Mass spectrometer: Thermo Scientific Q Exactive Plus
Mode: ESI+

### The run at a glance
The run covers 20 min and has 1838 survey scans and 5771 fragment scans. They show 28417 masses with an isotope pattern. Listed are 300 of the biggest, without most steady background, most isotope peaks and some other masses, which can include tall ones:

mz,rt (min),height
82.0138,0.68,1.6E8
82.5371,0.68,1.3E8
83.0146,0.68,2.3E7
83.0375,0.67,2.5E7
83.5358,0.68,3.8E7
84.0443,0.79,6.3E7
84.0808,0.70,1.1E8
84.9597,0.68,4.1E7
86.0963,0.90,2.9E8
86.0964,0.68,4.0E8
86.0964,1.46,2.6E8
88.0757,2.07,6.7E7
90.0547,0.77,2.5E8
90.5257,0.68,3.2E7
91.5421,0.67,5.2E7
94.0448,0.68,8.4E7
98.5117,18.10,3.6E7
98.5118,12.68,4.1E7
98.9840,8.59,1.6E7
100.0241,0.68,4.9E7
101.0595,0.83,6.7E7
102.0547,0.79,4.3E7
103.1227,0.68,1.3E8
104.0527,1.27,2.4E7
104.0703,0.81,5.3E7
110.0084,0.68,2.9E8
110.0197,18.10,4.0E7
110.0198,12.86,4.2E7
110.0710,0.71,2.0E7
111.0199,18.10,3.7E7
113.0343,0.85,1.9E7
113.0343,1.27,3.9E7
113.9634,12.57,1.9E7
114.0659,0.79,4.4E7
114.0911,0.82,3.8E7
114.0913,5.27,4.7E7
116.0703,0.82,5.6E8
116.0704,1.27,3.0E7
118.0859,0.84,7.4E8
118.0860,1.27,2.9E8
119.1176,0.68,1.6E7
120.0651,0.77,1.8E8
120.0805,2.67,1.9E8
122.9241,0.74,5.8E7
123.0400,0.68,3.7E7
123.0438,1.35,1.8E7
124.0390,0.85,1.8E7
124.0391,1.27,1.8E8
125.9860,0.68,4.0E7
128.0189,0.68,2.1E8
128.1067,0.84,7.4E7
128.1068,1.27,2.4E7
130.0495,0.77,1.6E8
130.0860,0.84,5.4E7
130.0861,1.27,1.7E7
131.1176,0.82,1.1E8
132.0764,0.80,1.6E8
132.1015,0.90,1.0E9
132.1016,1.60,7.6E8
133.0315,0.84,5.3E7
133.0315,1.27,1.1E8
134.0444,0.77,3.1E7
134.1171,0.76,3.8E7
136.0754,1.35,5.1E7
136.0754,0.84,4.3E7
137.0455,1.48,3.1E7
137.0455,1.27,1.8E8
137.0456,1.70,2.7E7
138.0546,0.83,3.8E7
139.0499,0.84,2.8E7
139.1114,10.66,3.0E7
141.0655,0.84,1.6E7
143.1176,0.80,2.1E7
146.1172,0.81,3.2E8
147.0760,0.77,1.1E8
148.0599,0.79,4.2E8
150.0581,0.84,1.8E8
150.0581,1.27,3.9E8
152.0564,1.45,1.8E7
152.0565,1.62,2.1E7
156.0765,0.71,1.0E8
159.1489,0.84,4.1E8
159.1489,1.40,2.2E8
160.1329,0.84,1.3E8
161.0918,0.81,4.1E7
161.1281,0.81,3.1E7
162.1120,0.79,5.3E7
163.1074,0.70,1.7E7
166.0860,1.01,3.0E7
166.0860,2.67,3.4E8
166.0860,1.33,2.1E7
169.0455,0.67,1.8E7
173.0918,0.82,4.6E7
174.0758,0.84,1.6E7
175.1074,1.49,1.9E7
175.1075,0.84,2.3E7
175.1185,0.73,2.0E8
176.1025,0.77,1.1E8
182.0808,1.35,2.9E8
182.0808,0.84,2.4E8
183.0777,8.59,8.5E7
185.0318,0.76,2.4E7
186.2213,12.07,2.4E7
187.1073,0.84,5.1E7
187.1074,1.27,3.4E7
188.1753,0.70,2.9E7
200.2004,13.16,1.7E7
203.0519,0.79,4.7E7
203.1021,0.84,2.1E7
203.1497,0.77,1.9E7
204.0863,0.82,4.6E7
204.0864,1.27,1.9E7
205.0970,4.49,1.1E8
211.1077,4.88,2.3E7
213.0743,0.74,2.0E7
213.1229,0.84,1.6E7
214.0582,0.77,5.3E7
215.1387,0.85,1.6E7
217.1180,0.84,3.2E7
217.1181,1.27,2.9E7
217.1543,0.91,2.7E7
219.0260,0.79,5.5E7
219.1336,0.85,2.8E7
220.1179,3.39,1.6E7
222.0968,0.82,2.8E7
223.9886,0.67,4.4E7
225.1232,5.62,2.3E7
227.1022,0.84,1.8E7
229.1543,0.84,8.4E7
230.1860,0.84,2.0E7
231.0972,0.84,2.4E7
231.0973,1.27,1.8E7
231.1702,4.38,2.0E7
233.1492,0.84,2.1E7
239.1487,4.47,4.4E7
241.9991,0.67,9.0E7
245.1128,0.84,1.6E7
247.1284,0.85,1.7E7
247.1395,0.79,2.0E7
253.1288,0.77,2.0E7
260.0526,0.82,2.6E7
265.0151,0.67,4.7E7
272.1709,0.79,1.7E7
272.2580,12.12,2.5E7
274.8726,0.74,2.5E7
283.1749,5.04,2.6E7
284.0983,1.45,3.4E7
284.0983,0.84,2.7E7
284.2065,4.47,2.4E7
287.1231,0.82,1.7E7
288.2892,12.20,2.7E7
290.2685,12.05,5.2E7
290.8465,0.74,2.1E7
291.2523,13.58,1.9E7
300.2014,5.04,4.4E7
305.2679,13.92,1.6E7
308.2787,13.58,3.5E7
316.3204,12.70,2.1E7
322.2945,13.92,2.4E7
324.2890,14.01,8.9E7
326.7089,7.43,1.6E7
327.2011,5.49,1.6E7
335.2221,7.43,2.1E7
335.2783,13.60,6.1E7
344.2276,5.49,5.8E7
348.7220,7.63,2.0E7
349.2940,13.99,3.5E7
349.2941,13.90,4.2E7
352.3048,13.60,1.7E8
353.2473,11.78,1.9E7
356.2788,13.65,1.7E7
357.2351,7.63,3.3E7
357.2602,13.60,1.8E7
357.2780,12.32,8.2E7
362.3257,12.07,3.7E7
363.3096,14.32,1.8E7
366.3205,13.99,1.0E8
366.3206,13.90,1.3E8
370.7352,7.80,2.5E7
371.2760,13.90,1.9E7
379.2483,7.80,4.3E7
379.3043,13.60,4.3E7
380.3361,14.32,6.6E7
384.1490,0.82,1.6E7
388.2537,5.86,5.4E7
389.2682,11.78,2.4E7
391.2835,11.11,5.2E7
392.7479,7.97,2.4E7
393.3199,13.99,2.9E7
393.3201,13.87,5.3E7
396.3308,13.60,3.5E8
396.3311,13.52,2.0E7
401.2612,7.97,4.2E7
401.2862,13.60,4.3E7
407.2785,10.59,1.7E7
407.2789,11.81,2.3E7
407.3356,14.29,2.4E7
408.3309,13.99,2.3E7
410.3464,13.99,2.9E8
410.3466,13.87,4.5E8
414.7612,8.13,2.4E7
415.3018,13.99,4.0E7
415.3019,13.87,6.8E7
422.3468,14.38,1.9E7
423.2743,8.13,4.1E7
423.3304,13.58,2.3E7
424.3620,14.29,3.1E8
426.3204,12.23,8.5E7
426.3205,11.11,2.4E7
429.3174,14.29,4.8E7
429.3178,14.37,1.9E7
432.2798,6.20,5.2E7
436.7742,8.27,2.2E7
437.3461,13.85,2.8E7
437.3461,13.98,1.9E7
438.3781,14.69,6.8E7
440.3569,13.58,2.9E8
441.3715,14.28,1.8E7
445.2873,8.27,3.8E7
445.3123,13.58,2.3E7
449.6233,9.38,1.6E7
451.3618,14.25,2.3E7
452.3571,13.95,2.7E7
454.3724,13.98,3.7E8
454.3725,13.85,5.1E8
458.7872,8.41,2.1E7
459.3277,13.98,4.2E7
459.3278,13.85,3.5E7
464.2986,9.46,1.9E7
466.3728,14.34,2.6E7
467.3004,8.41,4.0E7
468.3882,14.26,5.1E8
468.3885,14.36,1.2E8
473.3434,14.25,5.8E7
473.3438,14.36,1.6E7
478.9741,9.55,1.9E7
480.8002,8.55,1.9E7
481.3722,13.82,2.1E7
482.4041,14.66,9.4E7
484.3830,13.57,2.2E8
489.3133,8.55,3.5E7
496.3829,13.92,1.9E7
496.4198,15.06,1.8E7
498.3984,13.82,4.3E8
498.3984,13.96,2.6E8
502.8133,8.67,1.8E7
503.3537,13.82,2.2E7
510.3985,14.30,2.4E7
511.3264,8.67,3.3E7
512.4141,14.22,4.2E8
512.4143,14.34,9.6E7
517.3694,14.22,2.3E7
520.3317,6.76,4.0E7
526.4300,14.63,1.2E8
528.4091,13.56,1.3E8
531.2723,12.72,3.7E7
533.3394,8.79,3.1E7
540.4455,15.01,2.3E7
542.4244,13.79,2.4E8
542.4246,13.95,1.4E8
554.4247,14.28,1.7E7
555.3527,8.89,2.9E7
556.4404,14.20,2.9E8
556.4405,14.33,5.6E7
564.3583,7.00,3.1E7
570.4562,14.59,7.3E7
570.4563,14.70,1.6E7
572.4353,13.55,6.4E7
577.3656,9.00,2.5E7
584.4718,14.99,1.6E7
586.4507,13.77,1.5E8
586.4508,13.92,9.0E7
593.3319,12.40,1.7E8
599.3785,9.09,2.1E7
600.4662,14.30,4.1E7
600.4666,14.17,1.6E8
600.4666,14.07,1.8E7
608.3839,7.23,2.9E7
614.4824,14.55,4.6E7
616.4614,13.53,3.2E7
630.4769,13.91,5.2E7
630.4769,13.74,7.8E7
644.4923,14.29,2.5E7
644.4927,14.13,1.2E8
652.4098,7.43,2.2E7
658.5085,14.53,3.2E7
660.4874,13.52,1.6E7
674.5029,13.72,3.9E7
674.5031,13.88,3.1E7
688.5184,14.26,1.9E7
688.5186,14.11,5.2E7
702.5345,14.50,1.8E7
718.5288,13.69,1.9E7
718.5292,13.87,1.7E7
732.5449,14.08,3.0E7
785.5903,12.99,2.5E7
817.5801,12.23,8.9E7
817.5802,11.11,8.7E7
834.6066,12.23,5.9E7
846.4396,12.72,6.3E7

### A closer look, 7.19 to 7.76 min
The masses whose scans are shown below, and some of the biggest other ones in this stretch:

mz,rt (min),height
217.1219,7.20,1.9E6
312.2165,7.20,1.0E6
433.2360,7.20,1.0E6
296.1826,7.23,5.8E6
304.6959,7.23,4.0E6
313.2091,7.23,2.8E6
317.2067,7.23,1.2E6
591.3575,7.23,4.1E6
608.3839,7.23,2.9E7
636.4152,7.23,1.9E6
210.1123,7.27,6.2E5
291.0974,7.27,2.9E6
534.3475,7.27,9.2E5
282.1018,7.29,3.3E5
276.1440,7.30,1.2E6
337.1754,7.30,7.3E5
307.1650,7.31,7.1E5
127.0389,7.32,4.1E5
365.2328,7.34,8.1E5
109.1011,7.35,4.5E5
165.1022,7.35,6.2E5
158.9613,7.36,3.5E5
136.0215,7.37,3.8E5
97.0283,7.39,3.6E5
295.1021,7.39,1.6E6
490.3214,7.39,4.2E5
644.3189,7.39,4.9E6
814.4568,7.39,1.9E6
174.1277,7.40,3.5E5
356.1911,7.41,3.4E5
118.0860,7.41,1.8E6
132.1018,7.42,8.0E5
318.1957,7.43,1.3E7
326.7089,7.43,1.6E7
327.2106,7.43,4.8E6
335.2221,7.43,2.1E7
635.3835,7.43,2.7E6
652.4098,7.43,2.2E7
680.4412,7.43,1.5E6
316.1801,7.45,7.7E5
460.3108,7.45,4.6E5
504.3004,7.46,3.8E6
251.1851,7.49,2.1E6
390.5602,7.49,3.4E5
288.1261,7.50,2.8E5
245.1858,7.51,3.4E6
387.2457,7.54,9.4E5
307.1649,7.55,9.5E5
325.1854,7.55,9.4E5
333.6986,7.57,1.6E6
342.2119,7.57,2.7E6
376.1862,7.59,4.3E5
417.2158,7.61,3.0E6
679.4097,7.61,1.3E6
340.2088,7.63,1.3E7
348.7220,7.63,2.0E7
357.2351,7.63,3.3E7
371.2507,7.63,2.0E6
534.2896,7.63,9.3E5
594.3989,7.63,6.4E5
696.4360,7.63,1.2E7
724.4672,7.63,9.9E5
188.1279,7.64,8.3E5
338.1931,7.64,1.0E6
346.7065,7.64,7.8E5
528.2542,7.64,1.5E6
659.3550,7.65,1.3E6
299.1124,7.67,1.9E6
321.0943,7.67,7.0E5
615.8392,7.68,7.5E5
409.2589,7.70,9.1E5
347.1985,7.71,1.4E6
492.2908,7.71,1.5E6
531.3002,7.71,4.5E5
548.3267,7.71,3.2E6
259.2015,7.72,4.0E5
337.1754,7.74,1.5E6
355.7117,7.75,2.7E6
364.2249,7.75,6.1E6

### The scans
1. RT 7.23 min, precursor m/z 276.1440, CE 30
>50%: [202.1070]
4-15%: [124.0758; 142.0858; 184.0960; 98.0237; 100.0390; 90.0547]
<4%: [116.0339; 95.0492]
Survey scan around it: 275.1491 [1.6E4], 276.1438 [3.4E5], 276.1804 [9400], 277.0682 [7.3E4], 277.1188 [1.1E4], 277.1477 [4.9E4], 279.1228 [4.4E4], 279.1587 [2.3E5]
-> Likely formula C12H21NO6 ([M+H]+, ion C12H22NO6+).
Chance of each structure for C12H21NO6 [M+H]+: CCC(=O)OCC(C)(C)C(O)C(=O)NCCC(=O)O (in silico) (0.20) | CCC(=O)OC(=O)CCNC(=O)C(O)C(C)(C)CO (0.05) | none of these (0.75)
Annotated peaks: 202.1070 = C9H16NO4+ | 184.0960 = C9H14NO3+ | 142.0858 = C7H12NO2+ | 124.0758 = C7H10NO+ | 100.0390 = C4H6NO2+ | 98.0237 = C4H4NO2+ | 90.0547 = C3H8NO2+

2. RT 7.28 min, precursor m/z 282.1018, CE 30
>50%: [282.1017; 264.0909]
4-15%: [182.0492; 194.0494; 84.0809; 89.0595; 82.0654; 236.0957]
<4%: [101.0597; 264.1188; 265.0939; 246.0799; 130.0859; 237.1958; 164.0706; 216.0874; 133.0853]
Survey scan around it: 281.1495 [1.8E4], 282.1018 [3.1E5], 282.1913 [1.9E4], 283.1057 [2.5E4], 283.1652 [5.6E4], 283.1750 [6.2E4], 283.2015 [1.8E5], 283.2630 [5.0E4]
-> Best ion formula, uncertain: C11H16N5O2S+.
Annotated peaks: 282.1017 = C11H16N5O2S+ (precursor) | 264.0909 = C11H14N5OS+ | 246.0799 = C11H12N5S+ | 236.0957 = C10H14N5S+ | 194.0494 = C7H8N5S+ | 182.0492 = C6H8N5S+ | 130.0859 = C6H12NO2+ | 101.0597 = C5H9O2+ | 84.0809 = C5H10N+ | 82.0654 = C5H8N+

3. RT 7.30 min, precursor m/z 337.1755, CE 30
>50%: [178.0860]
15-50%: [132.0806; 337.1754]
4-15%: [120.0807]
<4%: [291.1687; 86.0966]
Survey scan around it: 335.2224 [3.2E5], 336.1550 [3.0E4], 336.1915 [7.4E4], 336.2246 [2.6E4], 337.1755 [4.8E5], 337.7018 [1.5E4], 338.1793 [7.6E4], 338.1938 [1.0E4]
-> Likely formula C17H24N2O5 ([M+H]+, ion C17H25N2O5+).
Chance of each structure for C17H24N2O5 [M+H]+: CC(C)CC(NC(=O)C(Cc1ccccc1)NCC(=O)O)C(=O)O (0.49) | CC(C)CC(NC(=O)CNC(Cc1ccccc1)C(=O)O)C(=O)O (in silico) (0.05) | none of these (0.46)
Annotated peaks: 337.1754 = C17H25N2O5+ (precursor) | 178.0860 = C10H12NO2+ | 132.0806 = C9H10N+ | 120.0807 = C8H10N+

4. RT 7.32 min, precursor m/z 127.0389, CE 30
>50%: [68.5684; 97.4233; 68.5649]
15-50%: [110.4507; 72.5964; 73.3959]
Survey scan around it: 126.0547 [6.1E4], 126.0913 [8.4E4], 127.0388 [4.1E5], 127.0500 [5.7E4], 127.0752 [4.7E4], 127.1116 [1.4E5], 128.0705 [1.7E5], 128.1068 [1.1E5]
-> Best ion formula, uncertain: C6H7O3+. A better scan would help confirm this. Some main peaks are unassigned, so the spectrum may be mixed.

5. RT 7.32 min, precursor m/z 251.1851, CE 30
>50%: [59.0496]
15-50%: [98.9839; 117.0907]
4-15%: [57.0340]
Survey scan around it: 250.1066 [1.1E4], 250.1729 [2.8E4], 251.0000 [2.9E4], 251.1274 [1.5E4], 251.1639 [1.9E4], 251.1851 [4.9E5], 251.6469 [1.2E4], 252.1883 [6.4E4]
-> Tentatively Tetrapropylene glycol, CC(O)COC(C)COC(C)COC(C)CO (C12H26O5, [M+H]+). Likely class: Organooxygen compounds.
Chance of each structure for C12H26O5 [M+H]+: Tetrapropylene glycol, CC(O)COC(C)COC(C)COC(C)CO (0.53) | CC(O)COCC(C)OC(C)COCC(C)O (0.07) | 1-[2-[2-(2-hydroxypropoxy)propoxy]propoxy]propan-2-ol, CC(O)COCC(C)OCC(C)OCC(C)O (0.06) | 3-[3-[3-(3-hydroxypropoxy)propoxy]propoxy]propan-1-ol, OCCCOCCCOCCCOCCCO (0.04) | none of these (0.30)
Annotated peaks: 117.0907 = C6H13O2+ | 59.0496 = C3H7O+ | 57.0340 = C3H5O+

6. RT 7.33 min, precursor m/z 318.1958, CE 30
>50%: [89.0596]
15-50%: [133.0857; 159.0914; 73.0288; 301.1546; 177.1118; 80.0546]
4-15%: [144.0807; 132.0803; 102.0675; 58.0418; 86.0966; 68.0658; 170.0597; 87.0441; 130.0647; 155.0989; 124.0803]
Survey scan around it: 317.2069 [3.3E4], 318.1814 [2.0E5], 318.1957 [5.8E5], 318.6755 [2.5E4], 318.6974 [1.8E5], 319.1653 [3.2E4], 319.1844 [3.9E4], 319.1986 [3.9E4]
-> Reads as multiply charged ion. Another ion of the same compound would help confirm this.

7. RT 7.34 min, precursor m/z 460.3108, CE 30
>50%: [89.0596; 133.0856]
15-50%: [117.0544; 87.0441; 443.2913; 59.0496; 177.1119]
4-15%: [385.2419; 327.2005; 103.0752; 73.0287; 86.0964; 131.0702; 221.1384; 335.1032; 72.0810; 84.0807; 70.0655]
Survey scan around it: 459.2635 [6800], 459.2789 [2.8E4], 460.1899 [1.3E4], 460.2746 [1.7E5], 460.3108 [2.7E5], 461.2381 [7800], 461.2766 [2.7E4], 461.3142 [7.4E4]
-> Likely formula C20H42O10 ([M+NH4]+, ion C20H46NO10+). Likely class: Organooxygen compounds. A better scan would help confirm this.
Annotated peaks: 385.2419 = C17H37O9+ | 327.2005 = C14H31O8+ | 221.1384 = C10H21O5+ | 177.1119 = C8H17O4+ | 133.0856 = C6H13O3+ | 131.0702 = C6H11O3+ | 117.0544 = C5H9O3+ | 103.0752 = C5H11O2+ | 89.0596 = C4H9O2+ | 87.0441 = C4H7O2+ | 73.0287 = C3H5O2+ | 59.0496 = C3H7O+

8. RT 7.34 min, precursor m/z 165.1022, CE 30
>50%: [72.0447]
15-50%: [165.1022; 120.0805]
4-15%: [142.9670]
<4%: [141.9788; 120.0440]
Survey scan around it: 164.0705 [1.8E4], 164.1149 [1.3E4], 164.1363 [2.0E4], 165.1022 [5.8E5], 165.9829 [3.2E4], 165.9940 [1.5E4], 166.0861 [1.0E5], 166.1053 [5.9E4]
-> Likely formula C9H12N2O ([M+H]+, ion C9H13N2O+).
Annotated peaks: 165.1022 = C9H13N2O+ (precursor) | 120.0805 = C8H10N+ | 72.0447 = C3H6NO+

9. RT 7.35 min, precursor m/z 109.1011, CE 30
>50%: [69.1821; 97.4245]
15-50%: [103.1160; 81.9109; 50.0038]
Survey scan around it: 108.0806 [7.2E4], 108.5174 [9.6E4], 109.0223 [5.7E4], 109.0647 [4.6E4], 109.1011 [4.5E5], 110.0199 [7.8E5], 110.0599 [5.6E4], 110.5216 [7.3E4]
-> Best ion formula, uncertain: C8H13+. May be an in-source fragment. Some main peaks are unassigned, so the spectrum may be mixed.

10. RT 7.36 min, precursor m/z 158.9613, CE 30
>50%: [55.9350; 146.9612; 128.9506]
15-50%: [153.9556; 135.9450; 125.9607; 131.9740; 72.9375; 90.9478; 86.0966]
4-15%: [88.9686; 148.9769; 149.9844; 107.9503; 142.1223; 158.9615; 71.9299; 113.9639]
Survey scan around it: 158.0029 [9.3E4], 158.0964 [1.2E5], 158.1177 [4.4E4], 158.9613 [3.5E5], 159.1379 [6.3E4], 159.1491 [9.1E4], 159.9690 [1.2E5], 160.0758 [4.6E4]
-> Reads as salt cluster ion.

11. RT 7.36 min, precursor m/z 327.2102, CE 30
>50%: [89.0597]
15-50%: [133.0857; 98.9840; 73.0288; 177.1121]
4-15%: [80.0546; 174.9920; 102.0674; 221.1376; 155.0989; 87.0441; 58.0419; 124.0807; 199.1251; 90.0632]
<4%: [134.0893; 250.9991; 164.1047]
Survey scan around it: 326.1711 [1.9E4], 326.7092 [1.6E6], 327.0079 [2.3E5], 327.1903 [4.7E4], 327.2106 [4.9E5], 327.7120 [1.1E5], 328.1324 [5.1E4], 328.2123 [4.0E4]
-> Low-mass fragments fit 89.0597 C4H9O2+, 87.0441 C4H7O2+, 73.0288 C3H5O2+. Commonly read as 89.0597 (polyethylene glycol unit), though other structures fit. The spectrum may be mixed.

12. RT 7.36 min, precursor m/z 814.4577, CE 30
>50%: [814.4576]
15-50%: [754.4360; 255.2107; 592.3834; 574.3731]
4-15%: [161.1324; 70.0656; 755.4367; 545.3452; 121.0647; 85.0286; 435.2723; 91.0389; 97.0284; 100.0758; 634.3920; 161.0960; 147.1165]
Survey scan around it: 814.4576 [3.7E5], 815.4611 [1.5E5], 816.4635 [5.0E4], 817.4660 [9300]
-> Likely formula C41H67NO15 ([M+H]+, ion C41H68NO15+).
Annotated peaks: 814.4576 = C41H68NO15+ (precursor) | 754.4360 = C39H64NO13+ | 592.3834 = C33H54NO8+ | 574.3731 = C33H52NO7+ | 545.3452 = C32H49O7+ | 435.2723 = C25H39O6+ | 255.2107 = C19H27+ | 161.1324 = C12H17+ | 161.0960 = C11H13O+ | 147.1165 = C11H15+ | 121.0647 = C8H9O+ | 100.0758 = C5H10NO+ | 97.0284 = C5H5O2+ | 91.0389 = C3H7O3+ | 85.0286 = C4H5O2+ | 70.0656 = C4H8N+

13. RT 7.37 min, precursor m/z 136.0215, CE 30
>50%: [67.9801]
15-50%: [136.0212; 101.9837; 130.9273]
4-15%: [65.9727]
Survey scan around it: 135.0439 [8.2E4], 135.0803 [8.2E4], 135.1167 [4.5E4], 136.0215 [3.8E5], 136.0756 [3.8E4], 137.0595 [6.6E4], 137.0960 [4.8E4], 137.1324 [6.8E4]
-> Reads as inorganic or metal-containing ion.

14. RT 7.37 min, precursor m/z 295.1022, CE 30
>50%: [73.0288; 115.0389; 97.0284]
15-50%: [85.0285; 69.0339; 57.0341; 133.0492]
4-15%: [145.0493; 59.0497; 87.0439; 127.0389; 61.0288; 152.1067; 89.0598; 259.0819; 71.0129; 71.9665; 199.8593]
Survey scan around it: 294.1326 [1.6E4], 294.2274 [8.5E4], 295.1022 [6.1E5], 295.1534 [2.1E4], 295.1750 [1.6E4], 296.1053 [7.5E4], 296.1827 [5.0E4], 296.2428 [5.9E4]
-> Ion formula C11H19O9+; adduct and structure open.
Annotated peaks: 259.0819 = C11H15O7+ | 145.0493 = C6H9O4+ | 133.0492 = C5H9O4+ | 127.0389 = C6H7O3+ | 115.0389 = C5H7O3+ | 97.0284 = C5H5O2+ | 89.0598 = C4H9O2+ | 87.0439 = C4H7O2+ | 85.0285 = C4H5O2+ | 73.0288 = C3H5O2+ | 71.0129 = C3H3O2+ | 69.0339 = C4H5O+ | 61.0288 = C2H5O2+ | 59.0497 = C3H7O+ | 57.0341 = C3H5O+

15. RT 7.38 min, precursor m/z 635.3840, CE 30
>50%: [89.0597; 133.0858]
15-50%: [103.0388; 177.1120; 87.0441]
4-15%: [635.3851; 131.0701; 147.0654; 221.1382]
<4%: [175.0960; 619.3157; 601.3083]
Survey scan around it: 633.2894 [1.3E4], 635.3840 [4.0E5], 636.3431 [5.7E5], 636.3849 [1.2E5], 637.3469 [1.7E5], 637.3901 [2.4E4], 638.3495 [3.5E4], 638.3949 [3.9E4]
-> Likely HO-PEG14-OH, OCCOCCOCCOCCOCCOCCOCCOCCOCCOCCOCCOCCOCCOCCO (C28H58O15, [M+H]+).
Chance of each structure for C28H58O15 [M+H]+: HO-PEG14-OH, OCCOCCOCCOCCOCCOCCOCCOCCOCCOCCOCCOCCOCCOCCO (0.81) | none of these (0.19)
Annotated peaks: 635.3851 = C28H59O15+ (precursor) | 221.1382 = C10H21O5+ (piece *CCOCCOCCOCCOCCO) | 177.1120 = C8H17O4+ (piece *CCOCCOCCOCCO) | 147.0654 = C6H11O4+ | 133.0858 = C6H13O3+ (piece *CCOCCOCCO) | 131.0701 = C6H11O3+ | 103.0388 = C4H7O3+ | 89.0597 = C4H9O2+ (piece *CCOCCO) | 87.0441 = C4H7O2+

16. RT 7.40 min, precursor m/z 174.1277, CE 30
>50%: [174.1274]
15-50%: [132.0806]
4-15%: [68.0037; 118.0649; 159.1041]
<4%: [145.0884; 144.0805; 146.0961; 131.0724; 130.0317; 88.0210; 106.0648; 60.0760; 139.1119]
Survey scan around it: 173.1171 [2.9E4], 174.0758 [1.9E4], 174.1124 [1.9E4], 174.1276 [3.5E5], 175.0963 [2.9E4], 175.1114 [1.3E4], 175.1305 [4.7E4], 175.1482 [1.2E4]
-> Likely 2,2,4-Trimethyl-1,2-dihydroquinoline, CC1=CC(C)(C)Nc2ccccc21 or a close isomer (C12H15N, [M+H]+).
Chance of each structure for C12H15N [M+H]+: 2,2,4-Trimethyl-1,2-dihydroquinoline, CC1=CC(C)(C)Nc2ccccc21 (0.42) | none of these (0.58)
Annotated peaks: 174.1274 = C12H16N+ (precursor) | 159.1041 = C11H13N+• | 146.0961 = C10H12N+ | 145.0884 = C10H11N+• | 144.0805 = C10H10N+ | 132.0806 = C9H10N+ | 118.0649 = C8H8N+ | 106.0648 = C7H8N+

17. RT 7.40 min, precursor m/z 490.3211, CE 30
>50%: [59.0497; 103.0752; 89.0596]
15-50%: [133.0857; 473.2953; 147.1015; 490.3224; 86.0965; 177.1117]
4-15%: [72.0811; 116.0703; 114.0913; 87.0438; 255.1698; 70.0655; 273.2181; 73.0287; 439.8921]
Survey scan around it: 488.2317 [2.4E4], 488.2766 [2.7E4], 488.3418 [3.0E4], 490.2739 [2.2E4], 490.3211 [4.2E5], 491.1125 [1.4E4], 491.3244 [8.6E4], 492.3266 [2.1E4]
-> Likely COCCOCCOCCOCCOCCOCCOCCOCCOCCOCCO (C21H44O11, [M+NH4]+).
Chance of each structure for C21H44O11 [M+NH4]+: COCCOCCOCCOCCOCCOCCOCCOCCOCCOCCO (0.72) | none of these (0.28)
Annotated peaks: 490.3224 = C21H48NO11+ (precursor) | 473.2953 = C21H45O11+ | 177.1117 = C8H17O4+ | 147.1015 = C7H15O3+ (piece *CCOCCOCCOC) | 133.0857 = C6H13O3+ | 103.0752 = C5H11O2+ (piece *CCOCCOC) | 89.0596 = C4H9O2+ | 87.0438 = C4H7O2+ | 73.0287 = C3H5O2+ | 59.0497 = C3H7O+

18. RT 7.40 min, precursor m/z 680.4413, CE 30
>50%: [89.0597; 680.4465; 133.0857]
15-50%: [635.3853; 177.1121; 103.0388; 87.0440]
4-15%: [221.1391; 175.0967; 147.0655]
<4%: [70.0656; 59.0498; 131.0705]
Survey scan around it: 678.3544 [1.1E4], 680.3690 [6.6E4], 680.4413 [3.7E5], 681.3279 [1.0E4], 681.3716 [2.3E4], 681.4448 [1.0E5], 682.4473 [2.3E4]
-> Neutral losses: C2H7N to 635.3853. Low-mass fragments fit 133.0857 C6H13O3+, 103.0388 C4H7O3+, 89.0597 C4H9O2+, 87.0440 C4H7O2+. Commonly read as 133.0857 (polyethylene glycol unit), 89.0597 (polyethylene glycol unit), though other structures fit.

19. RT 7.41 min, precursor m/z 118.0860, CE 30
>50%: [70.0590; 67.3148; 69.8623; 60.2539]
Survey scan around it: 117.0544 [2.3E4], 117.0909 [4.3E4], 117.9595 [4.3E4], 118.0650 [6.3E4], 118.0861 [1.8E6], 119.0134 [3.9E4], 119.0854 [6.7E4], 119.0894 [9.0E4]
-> Best ion formula, uncertain: C5H12NO2+. A better scan would help confirm this. Some main peaks are unassigned, so the spectrum may be mixed.

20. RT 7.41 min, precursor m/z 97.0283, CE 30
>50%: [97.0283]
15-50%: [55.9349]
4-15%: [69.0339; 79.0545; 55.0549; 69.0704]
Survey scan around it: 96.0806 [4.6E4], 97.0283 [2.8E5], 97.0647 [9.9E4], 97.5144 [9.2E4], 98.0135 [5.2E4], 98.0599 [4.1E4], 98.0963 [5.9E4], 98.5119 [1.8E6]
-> Appears at about the same time as scan 12, whose fragments include this mass, so it may be a piece broken off in the ion source. Going by this scan only: Likely formula C5H4O2 ([M+H]+, ion C5H5O2+).

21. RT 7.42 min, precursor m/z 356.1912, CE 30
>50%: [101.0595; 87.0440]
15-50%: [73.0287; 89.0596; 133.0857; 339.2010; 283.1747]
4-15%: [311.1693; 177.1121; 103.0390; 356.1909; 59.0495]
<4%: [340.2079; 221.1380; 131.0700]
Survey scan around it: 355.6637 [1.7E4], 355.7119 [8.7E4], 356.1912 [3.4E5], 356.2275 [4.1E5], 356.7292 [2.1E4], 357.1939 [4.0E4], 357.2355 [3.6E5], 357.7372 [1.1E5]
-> Likely formula C14H26O9 ([M+NH4]+, ion C14H30NO9+). A better scan would help confirm this. The spectrum may be mixed.
Annotated peaks: 356.1909 = C14H30NO9+ (precursor) | 311.1693 = C13H27O8+ | 283.1747 = C12H27O7+ | 177.1121 = C8H17O4+ | 133.0857 = C6H13O3+ | 103.0390 = C4H7O3+ | 101.0595 = C5H9O2+ | 89.0596 = C4H9O2+ | 87.0440 = C4H7O2+ | 73.0287 = C3H5O2+ | 59.0495 = C3H7O+

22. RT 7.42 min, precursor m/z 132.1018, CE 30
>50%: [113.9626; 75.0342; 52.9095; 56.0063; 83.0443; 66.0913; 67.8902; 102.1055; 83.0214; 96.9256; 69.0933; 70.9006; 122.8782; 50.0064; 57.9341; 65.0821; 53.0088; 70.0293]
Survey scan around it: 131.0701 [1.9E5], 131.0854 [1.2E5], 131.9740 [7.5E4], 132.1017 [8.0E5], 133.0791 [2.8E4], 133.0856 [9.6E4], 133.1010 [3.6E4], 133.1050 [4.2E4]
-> Best ion formula, uncertain: C6H14NO2+. Some main peaks are unassigned, so the spectrum may be mixed.

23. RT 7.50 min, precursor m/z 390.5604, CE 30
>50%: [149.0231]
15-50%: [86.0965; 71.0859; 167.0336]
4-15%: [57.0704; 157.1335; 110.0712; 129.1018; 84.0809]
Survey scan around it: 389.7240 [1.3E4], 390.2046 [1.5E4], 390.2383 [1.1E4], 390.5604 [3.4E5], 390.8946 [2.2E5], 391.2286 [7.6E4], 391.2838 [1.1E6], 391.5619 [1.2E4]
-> Low-mass fragments fit 157.1335 C8H17N2O+, 129.1018 C6H13N2O+, 110.0712 C5H8N3+, 86.0965 C5H12N+, 84.0809 C5H10N+, 71.0859 C5H11+, 57.0704 C4H9+. Commonly read as 86.0965 (leucine or isoleucine immonium), though other structures fit. The spectrum may be mixed.

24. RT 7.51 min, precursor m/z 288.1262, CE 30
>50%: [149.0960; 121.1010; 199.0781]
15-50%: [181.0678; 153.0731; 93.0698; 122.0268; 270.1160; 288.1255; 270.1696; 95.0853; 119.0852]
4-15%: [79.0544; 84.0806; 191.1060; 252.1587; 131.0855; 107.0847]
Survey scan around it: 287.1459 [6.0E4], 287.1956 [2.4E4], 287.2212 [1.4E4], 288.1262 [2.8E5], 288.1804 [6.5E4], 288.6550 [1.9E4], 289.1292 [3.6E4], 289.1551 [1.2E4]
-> Ion formula C13H22NO4S+; adduct and structure open.
Annotated peaks: 288.1255 = C13H22NO4S+ (precursor) | 270.1160 = C13H20NO3S+ | 199.0781 = C10H15O2S+ | 191.1060 = C12H15O2+ | 181.0678 = C10H13OS+ | 153.0731 = C9H13S+ | 149.0960 = C10H13O+ | 131.0855 = C10H11+ | 122.0268 = C3H8NO2S+ | 121.1010 = C9H13+ | 119.0852 = C9H11+ | 107.0847 = C8H11+ | 95.0853 = C7H11+ | 93.0698 = C7H9+ | 84.0806 = C5H10N+ | 79.0544 = C6H7+

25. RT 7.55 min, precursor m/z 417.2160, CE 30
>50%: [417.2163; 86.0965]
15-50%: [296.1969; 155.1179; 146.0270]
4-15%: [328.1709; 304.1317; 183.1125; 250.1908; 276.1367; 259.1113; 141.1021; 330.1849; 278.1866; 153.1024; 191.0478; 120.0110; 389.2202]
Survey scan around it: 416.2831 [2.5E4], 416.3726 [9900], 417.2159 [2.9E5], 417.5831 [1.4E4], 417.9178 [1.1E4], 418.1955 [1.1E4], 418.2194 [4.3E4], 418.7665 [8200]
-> Ion formula C18H33N4O5S+; adduct and structure open.
Annotated peaks: 417.2163 = C18H33N4O5S+ (precursor) | 389.2202 = C17H33N4O4S+ | 330.1849 = C15H28N3O3S+ | 304.1317 = C12H22N3O4S+ | 296.1969 = C15H26N3O3+ | 278.1866 = C15H24N3O2+ | 276.1367 = C11H22N3O3S+ | 259.1113 = C11H19N2O3S+ | 250.1908 = C14H24N3O+ | 191.0478 = C6H11N2O3S+ | 183.1125 = C9H15N2O2+ | 155.1179 = C8H15N2O+ | 153.1024 = C8H13N2O+ | 146.0270 = C5H8NO2S+ | 141.1021 = C7H13N2O+ | 120.0110 = C3H6NO2S+ | 86.0965 = C5H12N+

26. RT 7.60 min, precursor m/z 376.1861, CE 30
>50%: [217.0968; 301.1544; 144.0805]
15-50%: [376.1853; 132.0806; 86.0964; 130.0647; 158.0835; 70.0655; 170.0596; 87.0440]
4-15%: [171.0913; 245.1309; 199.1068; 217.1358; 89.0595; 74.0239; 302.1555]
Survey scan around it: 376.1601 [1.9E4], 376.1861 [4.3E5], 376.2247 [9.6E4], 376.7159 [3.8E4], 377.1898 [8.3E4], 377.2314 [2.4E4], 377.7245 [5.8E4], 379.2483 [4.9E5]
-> Likely formula C19H25N3O5 ([M+H]+, ion C19H26N3O5+). Likely class: Carboxylic acids and derivatives.
Chance of each structure for C19H25N3O5 [M+H]+: CC(C)CC(NC(=O)C(Cc1c[nH]c2ccccc12)NCC(=O)O)C(=O)O (in silico) (0.10) | CCC(C)C(NC(=O)C(Cc1c[nH]c2ccccc12)NCC(=O)O)C(=O)O (in silico) (0.05) | none of these (0.85)
Annotated peaks: 376.1853 = C19H26N3O5+ (precursor) | 301.1544 = C17H21N2O3+ | 217.0968 = C12H13N2O2+ | 199.1068 = C9H15N2O3+ | 171.0913 = C11H11N2+ | 170.0596 = C11H8NO+ | 158.0835 = C10H10N2+• | 144.0805 = C10H10N+ | 132.0806 = C9H10N+ | 130.0647 = C9H8N+ | 87.0440 = C4H7O2+ | 86.0964 = C5H12N+ | 74.0239 = C2H4NO2+ | 70.0655 = C4H8N+

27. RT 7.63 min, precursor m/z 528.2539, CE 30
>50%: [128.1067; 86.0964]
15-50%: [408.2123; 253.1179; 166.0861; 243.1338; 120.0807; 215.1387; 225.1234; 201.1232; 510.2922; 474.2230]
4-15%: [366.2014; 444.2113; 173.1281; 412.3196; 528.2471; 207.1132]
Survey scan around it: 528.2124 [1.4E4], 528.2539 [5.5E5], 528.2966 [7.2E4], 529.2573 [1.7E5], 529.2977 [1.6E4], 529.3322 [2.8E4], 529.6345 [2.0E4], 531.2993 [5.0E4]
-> Likely formula C24H37N3O10 ([M+H]+, ion C24H38N3O10+).
Chance of each structure for C24H37N3O10 [M+H]+: CC(C)CC(NC1OC(CO)C(O)C(O)C1O)C(=O)NC(CO)C(=O)NC(Cc1ccccc1)C(=O)O (in silico) (0.10) | none of these (0.90)
Annotated peaks: 474.2230 = C24H32N3O7+ | 444.2113 = C23H30N3O6+ | 408.2123 = C20H30N3O6+ | 366.2014 = C18H28N3O5+ | 253.1179 = C12H17N2O4+ | 243.1338 = C11H19N2O4+ | 225.1234 = C11H17N2O3+ | 215.1387 = C10H19N2O3+ | 207.1132 = C11H15N2O2+ | 201.1232 = C9H17N2O3+ | 173.1281 = C8H17N2O2+ | 166.0861 = C9H12NO2+ | 128.1067 = C7H14NO+ | 120.0807 = C8H10N+ | 86.0964 = C5H12N+

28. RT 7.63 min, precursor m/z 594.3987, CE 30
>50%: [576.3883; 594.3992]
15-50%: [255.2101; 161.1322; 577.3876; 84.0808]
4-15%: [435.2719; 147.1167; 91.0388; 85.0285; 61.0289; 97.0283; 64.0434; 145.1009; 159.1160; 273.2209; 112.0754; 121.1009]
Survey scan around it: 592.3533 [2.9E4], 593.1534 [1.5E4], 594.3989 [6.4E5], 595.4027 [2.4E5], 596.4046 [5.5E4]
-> Likely formula C33H55NO8 ([M+H]+, ion C33H56NO8+).
Chance of each structure for C33H55NO8 [M+H]+: CC1CNC2(OC3CC4C5CCC6CC(OC7OC(CO)C(O)C(O)C7O)CCC6(C)C5CCC4(C)C3C2C)C(O)C1 (in silico) (0.18) | none of these (0.82)
Annotated peaks: 594.3992 = C33H56NO8+ (precursor) | 576.3883 = C33H54NO7+ | 435.2719 = C25H39O6+ | 273.2209 = C19H29O+ | 255.2101 = C19H27+ | 161.1322 = C12H17+ | 159.1160 = C12H15+ | 147.1167 = C11H15+ | 145.1009 = C11H13+ | 121.1009 = C9H13+ | 112.0754 = C6H10NO+ | 97.0283 = C5H5O2+ | 91.0388 = C3H7O3+ | 85.0285 = C4H5O2+ | 84.0808 = C5H10N+ | 61.0289 = C2H5O2+

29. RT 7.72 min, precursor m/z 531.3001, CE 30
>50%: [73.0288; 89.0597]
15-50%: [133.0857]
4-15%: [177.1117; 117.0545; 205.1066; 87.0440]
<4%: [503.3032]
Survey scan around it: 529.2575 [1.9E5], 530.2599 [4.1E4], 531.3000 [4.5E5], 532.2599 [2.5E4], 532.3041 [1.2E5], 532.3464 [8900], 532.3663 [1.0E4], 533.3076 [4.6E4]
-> Likely formula C23H46O13 ([M+H]+, ion C23H47O13+).
Chance of each structure for C23H46O13 [M+H]+: COC(=O)COCCOCCOCCOCCOCCOCCOCCOCCOCCOCCO (0.30) | O=C(O)CCOCCOCCOCCOCCOCCOCCOCCOCCOCCOCCO (0.27) | none of these (0.43)
Annotated peaks: 205.1066 = C9H17O5+ | 177.1117 = C8H17O4+ | 133.0857 = C6H13O3+ | 117.0545 = C5H9O3+ | 89.0597 = C4H9O2+ | 87.0440 = C4H7O2+ | 73.0288 = C3H5O2+

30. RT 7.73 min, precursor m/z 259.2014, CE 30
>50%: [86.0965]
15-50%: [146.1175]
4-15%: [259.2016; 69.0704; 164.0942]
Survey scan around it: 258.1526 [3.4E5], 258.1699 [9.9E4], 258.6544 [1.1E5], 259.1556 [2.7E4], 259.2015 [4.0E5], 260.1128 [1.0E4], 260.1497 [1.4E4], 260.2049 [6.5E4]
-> Likely formula C13H26N2O3 ([M+H]+, ion C13H27N2O3+).
Annotated peaks: 259.2016 = C13H27N2O3+ (precursor) | 146.1175 = C7H16NO2+ | 86.0965 = C5H12N+ | 69.0704 = C5H9+

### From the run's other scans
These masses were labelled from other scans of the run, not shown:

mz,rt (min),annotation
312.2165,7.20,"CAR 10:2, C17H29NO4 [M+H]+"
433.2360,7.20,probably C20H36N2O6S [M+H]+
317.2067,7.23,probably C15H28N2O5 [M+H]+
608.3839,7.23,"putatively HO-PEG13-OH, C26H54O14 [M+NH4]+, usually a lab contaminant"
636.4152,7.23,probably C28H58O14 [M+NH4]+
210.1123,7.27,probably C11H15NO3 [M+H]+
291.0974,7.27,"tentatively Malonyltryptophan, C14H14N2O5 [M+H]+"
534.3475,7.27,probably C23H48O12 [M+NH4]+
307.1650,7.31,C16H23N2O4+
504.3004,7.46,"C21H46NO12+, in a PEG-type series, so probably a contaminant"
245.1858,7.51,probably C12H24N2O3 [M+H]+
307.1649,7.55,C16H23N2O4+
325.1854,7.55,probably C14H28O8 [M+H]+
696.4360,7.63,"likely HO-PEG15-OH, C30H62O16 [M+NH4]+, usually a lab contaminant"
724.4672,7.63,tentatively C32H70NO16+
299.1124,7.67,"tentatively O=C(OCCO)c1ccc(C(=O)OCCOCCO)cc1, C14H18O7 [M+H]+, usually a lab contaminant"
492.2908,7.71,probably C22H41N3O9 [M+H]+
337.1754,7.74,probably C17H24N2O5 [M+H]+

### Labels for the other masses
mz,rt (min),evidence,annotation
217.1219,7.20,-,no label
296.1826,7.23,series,"probably an ethoxylated polymer, one of a series with steps of C2H4O"
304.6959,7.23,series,"probably an ethoxylated polymer, one of a series with steps of C2H4O"
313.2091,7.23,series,"probably an ethoxylated polymer, one of a series with steps of C2H4O"
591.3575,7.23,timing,"probably [M+H]+ of the molecule that gives 608.3839 (putatively HO-PEG13-OH), usually a lab contaminant"
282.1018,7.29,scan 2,tentatively C11H16N5O2S+
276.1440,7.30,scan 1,probably C12H21NO6 [M+H]+
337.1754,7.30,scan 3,probably C17H24N2O5 [M+H]+
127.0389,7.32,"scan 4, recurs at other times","tentatively C6H7O3+ (the spectrum may be mixed) (perhaps background, or a peak's tail)"
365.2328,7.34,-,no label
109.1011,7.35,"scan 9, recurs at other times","tentatively C8H13+ (the spectrum may be mixed) (perhaps background, or a peak's tail)"
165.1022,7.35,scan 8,probably C9H12N2O [M+H]+
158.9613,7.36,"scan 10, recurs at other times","probably a salt cluster ion (perhaps background, or a peak's tail)"
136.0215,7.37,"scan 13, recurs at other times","probably an inorganic or metal-containing ion (perhaps background, or a peak's tail)"
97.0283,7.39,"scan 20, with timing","C5H5O2+, probably an in-source fragment of the molecule that gives 814.4568 (C41H67NO15)"
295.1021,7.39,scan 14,C11H19O9+
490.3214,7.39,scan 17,"likely COCCOCCOCCOCCOCCOCCOCCOCCOCCOCCO, C21H44O11 [M+NH4]+, usually a lab contaminant"
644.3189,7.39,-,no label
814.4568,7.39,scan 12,probably C41H67NO15 [M+H]+
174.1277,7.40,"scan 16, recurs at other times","likely 2,2,4-Trimethyl-1,2-dihydroquinoline or an isomer, C12H15N [M+H]+, usually a lab contaminant (perhaps background, or a peak's tail)"
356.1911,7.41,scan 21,probably C14H26O9 [M+NH4]+ (the spectrum may be mixed)
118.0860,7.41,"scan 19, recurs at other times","tentatively C5H12NO2+ (the spectrum may be mixed) (perhaps background, or a peak's tail)"
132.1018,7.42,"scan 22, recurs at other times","tentatively C6H14NO2+ (the spectrum may be mixed) (perhaps background, or a peak's tail)"
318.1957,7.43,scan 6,"probably a multiply charged ion, in a PEG-type series, so probably a contaminant"
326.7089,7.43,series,"probably an ethoxylated polymer, one of a series with steps of C2H4O"
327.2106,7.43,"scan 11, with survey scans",probably an isotope peak of 326.7089
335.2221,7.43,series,"probably an ethoxylated polymer, one of a series with steps of C2H4O"
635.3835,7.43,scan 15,"likely HO-PEG14-OH, C28H58O15 [M+H]+, usually a lab contaminant"
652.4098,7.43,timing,"probably [M+NH4]+ of the molecule that gives 635.3835 (likely HO-PEG14-OH), usually a lab contaminant"
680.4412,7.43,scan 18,no label
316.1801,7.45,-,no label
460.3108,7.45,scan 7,probably C20H42O10 [M+NH4]+
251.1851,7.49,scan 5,"tentatively Tetrapropylene glycol, C12H26O5 [M+H]+, usually a lab contaminant"
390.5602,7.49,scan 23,no label
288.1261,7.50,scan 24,C13H22NO4S+
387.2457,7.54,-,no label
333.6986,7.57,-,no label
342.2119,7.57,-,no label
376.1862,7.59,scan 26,probably C19H25N3O5 [M+H]+
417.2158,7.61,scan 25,C18H33N4O5S+
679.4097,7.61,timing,"probably [M+H]+ of the molecule that gives 696.4360 (likely HO-PEG15-OH), usually a lab contaminant"
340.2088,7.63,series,"probably an ethoxylated polymer, one of a series with steps of C2H4O"
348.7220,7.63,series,"probably an ethoxylated polymer, one of a series with steps of C2H4O"
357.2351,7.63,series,"probably an ethoxylated polymer, one of a series with steps of C2H4O"
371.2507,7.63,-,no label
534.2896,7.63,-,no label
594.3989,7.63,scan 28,probably C33H55NO8 [M+H]+
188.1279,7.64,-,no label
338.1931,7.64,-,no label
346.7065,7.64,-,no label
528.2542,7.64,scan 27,probably C24H37N3O10 [M+H]+
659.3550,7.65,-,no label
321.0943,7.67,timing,"probably [M+Na]+ of the molecule that gives 299.1124 (tentatively O=C(OCCO)c1ccc(C(=O)OCCOCCO)cc1), usually a lab contaminant"
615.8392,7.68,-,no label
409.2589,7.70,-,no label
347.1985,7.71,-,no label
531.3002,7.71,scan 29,probably C23H46O13 [M+H]+
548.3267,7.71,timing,probably [M+NH4]+ of the molecule that gives 531.3002 (C23H46O13)
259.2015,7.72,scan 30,probably C13H26N2O3 [M+H]+
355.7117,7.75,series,"probably an ethoxylated polymer, one of a series with steps of C2H4O"
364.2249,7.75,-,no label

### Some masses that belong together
- At 7.23 min, 2 masses probably come from one molecule, putatively HO-PEG13-OH (C26H54O14), usually a lab contaminant: 608.3839 [M+NH4]+ and 591.3575 [M+H]+.
- At 7.39 min, 2 masses probably come from one molecule, C41H67NO15: 814.4568 [M+H]+ and 97.0283 fragment.
- At 7.43 min, 2 masses probably come from one molecule, likely HO-PEG14-OH (C28H58O15), usually a lab contaminant: 635.3835 [M+H]+ and 652.4098 [M+NH4]+.
- At 7.63 min, 2 masses probably come from one molecule, likely HO-PEG15-OH (C30H62O16), usually a lab contaminant: 696.4360 [M+NH4]+ and 679.4097 [M+H]+.
- At 7.67 min, 2 masses probably come from one molecule, tentatively O=C(OCCO)c1ccc(C(=O)OCCOCCO)cc1 (C14H18O7), usually a lab contaminant: 299.1124 [M+H]+ and 321.0943 [M+Na]+.
- At 7.71 min, 2 masses probably come from one molecule, C23H46O13: 531.3002 [M+H]+ and 548.3267 [M+NH4]+.